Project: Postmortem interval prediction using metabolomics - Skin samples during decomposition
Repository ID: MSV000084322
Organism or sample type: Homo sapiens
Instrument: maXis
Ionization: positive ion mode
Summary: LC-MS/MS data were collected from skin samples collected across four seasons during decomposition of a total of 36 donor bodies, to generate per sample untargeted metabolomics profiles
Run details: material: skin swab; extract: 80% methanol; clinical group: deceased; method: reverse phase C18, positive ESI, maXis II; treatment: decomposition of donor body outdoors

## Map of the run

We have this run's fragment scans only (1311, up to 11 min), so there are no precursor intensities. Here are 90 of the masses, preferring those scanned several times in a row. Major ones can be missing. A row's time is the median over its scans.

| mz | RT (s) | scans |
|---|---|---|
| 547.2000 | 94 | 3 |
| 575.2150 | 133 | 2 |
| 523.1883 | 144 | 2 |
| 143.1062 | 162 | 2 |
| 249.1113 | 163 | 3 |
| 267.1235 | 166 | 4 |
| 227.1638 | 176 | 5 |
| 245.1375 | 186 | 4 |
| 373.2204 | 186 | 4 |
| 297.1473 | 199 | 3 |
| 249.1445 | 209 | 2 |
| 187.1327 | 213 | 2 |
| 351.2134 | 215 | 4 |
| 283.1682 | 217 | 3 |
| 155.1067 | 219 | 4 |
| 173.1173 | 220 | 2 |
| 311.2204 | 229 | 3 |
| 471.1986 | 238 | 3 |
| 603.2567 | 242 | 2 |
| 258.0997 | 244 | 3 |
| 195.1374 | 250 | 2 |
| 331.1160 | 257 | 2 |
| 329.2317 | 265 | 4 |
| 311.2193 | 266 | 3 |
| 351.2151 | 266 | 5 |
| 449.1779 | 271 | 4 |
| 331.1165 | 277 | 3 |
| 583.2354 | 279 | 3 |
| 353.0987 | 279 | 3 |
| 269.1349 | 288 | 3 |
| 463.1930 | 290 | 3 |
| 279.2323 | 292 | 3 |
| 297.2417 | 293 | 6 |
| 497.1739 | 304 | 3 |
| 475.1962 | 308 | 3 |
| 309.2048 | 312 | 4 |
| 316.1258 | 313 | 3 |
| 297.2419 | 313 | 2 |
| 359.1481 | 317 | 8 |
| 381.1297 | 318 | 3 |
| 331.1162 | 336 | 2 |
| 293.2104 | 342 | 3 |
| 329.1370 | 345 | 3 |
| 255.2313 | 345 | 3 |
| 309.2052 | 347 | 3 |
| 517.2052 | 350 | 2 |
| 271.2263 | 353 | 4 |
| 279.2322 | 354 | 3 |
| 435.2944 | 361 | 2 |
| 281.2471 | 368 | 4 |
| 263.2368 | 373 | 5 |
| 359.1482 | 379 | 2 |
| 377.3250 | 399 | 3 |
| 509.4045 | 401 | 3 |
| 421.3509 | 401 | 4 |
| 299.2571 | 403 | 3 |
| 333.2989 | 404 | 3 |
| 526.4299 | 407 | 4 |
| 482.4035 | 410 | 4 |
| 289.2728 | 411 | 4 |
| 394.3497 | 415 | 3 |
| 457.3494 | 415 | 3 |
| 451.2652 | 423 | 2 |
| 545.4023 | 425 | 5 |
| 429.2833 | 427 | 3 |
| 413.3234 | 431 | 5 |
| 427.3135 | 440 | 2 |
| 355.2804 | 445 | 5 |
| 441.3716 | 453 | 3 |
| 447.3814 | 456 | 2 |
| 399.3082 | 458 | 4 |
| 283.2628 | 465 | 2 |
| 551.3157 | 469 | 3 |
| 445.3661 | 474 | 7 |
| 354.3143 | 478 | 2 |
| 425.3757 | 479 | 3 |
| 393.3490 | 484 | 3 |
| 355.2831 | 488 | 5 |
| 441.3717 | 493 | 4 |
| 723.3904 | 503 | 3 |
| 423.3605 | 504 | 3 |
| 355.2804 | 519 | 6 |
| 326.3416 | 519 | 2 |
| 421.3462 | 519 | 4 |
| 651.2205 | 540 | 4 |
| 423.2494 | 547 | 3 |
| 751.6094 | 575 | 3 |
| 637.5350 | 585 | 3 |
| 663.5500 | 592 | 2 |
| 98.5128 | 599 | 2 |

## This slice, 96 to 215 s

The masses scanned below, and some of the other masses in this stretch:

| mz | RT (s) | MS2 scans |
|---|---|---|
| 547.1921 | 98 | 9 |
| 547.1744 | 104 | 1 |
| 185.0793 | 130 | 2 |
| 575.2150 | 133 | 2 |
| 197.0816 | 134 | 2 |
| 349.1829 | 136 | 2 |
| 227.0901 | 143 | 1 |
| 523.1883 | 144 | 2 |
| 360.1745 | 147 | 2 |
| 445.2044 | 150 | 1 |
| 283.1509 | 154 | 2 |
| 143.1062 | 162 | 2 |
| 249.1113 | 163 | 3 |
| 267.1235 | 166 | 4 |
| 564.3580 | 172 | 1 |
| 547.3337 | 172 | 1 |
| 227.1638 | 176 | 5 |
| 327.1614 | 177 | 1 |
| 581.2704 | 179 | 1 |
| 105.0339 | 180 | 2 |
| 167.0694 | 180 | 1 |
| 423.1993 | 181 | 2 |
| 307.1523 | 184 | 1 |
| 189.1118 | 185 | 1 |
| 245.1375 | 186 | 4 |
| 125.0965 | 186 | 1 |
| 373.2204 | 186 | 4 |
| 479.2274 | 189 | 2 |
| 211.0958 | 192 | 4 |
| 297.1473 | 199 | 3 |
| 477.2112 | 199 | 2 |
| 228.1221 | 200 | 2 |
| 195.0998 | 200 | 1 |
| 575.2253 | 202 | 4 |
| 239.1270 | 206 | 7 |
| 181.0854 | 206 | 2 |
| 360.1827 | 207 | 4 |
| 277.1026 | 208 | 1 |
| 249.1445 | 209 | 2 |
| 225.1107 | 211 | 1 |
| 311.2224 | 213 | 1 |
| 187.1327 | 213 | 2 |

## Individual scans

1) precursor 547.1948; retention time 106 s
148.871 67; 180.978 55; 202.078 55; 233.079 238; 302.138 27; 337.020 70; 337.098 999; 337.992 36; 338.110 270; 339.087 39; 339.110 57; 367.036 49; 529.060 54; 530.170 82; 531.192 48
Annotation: Formula only (level 4): ion C20H32N6O10P+; adduct uncertain.
Peak formulas, by exact mass: 530.170 = C20H29N5O10P+ loss of NH3

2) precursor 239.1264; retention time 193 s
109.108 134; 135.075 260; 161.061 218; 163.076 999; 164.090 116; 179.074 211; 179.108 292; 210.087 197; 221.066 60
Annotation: C13H19O4+; most likely C13H18O4 as [M+H]+. No structure assigned. This scan alone may not settle the call. Estimated probability 0.93.
Peak formulas, by exact mass: 161.061 = C10H9O2+; 163.076 = C10H11O2+ loss of C3H8O2; 179.108 = C11H15O2+ loss of C2H4O2

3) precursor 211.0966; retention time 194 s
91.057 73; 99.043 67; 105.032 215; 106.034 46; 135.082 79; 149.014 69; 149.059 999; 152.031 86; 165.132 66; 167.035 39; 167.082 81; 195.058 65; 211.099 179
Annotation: Best ion formula, uncertain: C11H15O4+. Estimated probability 0.68.
Chance of each structure for C11H14O4 [M+H]+: 2-(2-Hydroxyethoxy)ethyl benzoate, O=C(OCCOCCO)c1ccccc1: 0.36; none of these: 0.64
Peak formulas, by exact mass: 99.043 = C5H7O2+; 105.032 = C7H5O+; 135.082 = C9H11O+ loss of C2H4O3; 149.059 = C9H9O2+ loss of C2H6O2; 211.099 = precursor

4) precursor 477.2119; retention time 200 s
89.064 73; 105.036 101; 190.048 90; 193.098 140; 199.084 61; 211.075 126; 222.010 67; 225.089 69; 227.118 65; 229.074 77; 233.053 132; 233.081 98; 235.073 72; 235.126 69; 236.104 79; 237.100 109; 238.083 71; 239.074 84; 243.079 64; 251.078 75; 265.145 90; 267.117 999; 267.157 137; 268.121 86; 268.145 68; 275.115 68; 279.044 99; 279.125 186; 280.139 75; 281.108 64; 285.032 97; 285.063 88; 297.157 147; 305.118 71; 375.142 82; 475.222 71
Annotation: The ion is C25H33O9+. This scan alone may not settle the call. Much of the strong signal is not assigned to this ion.

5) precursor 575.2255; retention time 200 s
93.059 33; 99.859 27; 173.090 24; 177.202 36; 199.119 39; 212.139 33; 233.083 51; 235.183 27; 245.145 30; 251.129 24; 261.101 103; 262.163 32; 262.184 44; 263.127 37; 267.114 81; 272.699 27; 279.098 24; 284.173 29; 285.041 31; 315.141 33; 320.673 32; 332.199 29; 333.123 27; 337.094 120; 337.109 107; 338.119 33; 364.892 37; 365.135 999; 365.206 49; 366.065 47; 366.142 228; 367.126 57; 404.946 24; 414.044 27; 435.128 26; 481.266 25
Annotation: C31H36NaO9+; most likely C31H36O9 as [M+Na]+. No structure assigned. This scan alone may not settle the call. Estimated probability 0.70.
Peak formulas, by exact mass: 233.083 = C13H13O4+; 337.094 = C16H17O8+; 337.109 = C20H17O5+; 365.206 = C22H30NaO3+

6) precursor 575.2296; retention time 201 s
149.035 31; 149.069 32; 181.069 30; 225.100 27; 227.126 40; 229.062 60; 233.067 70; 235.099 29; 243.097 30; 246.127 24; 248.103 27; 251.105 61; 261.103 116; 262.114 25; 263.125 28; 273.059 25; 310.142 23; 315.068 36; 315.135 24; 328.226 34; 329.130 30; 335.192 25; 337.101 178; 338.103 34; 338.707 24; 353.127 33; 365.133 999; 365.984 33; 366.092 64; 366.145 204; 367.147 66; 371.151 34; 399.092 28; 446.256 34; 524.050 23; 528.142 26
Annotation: Best ion formula, uncertain: C31H36NaO9+. This scan alone may not settle the call. Estimated probability 0.56.
Peak formulas, by exact mass: 229.062 = C15H10NaO+; 233.067 = C9H13O7+; 337.101 = C18H18NaO5+; 365.133 = C20H22NaO5+

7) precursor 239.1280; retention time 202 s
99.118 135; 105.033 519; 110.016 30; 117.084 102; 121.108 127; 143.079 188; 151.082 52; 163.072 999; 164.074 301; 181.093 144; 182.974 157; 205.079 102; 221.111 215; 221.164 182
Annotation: The ion is C13H19O4+. This scan alone may not settle the call. Much of the strong signal is not assigned to this ion.

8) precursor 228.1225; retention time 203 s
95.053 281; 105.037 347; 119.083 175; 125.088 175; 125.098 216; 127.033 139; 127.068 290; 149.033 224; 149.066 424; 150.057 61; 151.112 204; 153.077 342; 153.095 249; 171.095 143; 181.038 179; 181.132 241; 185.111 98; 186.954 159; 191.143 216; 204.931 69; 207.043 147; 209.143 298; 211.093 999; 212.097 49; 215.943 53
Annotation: Best ion formula, uncertain: C11H18NO4+. Much of the strong signal is not assigned to this ion.

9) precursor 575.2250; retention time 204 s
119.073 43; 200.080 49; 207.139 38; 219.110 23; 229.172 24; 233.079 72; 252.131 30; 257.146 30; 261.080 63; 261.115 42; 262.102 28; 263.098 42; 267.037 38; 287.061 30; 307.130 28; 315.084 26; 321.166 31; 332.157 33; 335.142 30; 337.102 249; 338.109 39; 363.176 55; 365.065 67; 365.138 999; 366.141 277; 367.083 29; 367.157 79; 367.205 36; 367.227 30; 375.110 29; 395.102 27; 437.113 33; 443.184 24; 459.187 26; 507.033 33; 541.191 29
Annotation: C31H36NaO9+; most likely C31H36O9 as [M+Na]+. No structure assigned. This scan alone may not settle the call. Estimated probability 0.73.
Peak formulas, by exact mass: 261.115 = C15H17O4+; 337.102 = C18H18NaO5+; 363.176 = C18H28NaO6+; 367.157 = C22H23O5+

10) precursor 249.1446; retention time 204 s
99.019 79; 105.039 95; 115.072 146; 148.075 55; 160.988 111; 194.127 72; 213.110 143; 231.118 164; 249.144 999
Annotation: Best ion formula, uncertain: C13H22NaO3+. Another ion of the same compound would help confirm this.

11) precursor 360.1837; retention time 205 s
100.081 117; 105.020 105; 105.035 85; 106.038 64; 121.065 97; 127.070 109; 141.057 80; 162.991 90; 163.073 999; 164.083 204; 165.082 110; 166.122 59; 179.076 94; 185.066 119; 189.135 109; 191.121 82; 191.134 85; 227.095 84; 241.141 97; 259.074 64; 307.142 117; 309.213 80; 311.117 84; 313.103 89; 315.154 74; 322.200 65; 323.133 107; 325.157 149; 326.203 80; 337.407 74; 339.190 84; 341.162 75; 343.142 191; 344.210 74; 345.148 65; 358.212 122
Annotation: Best ion formula, uncertain: C20H26NO5+. This scan alone may not settle the call. Much of the strong signal is not assigned to this ion.

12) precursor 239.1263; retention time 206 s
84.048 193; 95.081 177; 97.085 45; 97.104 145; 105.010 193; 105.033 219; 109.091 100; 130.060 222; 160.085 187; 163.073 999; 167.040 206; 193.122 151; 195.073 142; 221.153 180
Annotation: The ion is C13H19O4+. This scan alone may not settle the call. Much of the strong signal is not assigned to this ion.

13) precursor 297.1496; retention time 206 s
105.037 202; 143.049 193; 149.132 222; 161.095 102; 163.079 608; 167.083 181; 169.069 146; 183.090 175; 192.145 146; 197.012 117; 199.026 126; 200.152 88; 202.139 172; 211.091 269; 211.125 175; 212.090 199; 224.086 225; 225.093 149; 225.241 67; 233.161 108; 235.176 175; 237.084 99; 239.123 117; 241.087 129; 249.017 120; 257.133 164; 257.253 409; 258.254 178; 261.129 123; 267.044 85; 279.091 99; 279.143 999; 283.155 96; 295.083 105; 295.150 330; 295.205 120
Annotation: Best ion formula, uncertain: C19H21O3+. This scan alone may not settle the call. Much of the strong signal is not assigned to this ion.

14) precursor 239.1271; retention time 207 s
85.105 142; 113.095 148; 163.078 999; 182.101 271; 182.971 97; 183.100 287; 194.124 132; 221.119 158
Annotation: The ion is C13H19O4+. This scan alone may not settle the call. Much of the strong signal is not assigned to this ion.

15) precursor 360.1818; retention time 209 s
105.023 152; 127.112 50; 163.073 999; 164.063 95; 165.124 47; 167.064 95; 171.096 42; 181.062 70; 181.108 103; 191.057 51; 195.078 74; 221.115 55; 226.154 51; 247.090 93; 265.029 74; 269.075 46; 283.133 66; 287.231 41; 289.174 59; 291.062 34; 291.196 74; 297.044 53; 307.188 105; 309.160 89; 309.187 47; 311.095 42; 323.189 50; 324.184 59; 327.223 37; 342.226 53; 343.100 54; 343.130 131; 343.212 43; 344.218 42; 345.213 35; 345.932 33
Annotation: The ion is C20H26NO5+. This scan alone may not settle the call. Much of the strong signal is not assigned to this ion.

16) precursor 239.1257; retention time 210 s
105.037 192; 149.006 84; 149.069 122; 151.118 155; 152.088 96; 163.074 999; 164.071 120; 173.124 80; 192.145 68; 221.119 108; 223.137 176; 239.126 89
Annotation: C13H19O4+; most likely C13H18O4 as [M+H]+. No structure assigned. This scan alone may not settle the call. Estimated probability 0.89.
Peak formulas, by exact mass: 163.074 = C10H11O2+ loss of C3H8O2; 221.119 = C13H17O3+ loss of H2O; 239.126 = precursor

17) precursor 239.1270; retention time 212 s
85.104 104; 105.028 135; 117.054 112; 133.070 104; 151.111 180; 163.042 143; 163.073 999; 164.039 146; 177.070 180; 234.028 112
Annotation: The ion is C13H19O4+. This scan alone may not settle the call. Much of the strong signal is not assigned to this ion.

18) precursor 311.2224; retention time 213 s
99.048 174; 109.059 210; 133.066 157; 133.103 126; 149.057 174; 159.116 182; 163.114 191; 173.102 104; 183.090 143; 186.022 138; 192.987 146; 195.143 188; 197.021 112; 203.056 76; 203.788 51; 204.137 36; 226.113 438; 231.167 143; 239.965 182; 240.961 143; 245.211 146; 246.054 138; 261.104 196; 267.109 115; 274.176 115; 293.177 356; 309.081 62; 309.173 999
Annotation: Best ion formula, uncertain: C18H31O4+. This scan alone may not settle the call. Much of the strong signal is not assigned to this ion.

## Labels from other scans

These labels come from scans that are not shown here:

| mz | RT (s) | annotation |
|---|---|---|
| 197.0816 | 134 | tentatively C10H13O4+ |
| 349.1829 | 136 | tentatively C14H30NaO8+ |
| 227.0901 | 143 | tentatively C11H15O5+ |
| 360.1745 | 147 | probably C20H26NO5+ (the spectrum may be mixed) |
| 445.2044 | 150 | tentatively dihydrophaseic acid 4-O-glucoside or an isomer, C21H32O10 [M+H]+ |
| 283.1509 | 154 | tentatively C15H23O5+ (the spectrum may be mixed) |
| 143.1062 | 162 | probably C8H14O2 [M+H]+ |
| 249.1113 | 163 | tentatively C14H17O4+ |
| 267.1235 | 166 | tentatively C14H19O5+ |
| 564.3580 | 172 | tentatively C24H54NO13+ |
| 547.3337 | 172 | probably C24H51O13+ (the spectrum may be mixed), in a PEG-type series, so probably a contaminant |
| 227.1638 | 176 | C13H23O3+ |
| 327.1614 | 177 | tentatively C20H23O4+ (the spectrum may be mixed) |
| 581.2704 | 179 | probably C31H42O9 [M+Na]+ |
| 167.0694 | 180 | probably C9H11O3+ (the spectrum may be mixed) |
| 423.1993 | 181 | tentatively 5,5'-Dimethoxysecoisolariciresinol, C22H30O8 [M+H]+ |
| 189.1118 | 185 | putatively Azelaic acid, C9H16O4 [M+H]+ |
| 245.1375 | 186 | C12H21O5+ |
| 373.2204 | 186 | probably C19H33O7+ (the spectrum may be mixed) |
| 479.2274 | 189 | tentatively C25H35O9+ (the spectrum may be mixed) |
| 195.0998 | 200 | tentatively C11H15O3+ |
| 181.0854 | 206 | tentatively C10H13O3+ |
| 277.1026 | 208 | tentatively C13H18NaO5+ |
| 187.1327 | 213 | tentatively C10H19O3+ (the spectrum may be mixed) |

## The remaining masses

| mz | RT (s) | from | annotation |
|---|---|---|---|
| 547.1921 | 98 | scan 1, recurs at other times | C20H32N6O10P+ (perhaps background, or a peak's tail) |
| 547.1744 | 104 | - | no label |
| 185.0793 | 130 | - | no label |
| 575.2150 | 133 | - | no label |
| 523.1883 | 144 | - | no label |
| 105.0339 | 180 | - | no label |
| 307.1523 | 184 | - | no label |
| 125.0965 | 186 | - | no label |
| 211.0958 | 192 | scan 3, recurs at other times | tentatively C11H15O4+ (perhaps background, or a peak's tail) |
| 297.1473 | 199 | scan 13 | tentatively C19H21O3+ (the spectrum may be mixed) |
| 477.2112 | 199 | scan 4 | probably C25H33O9+ (the spectrum may be mixed) |
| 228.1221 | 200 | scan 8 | tentatively C11H18NO4+ (the spectrum may be mixed) |
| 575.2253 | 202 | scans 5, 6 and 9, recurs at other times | probably C31H36O9 [M+Na]+ (perhaps background, or a peak's tail) |
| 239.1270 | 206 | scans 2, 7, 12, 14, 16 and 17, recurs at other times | probably C13H18O4 [M+H]+ (perhaps background, or a peak's tail) |
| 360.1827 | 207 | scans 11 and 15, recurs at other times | tentatively C20H26NO5+ (the spectrum may be mixed) (perhaps background, or a peak's tail) |
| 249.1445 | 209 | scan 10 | tentatively C13H22NaO3+ |
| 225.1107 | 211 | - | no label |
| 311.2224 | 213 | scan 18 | tentatively C18H31O4+ (the spectrum may be mixed) |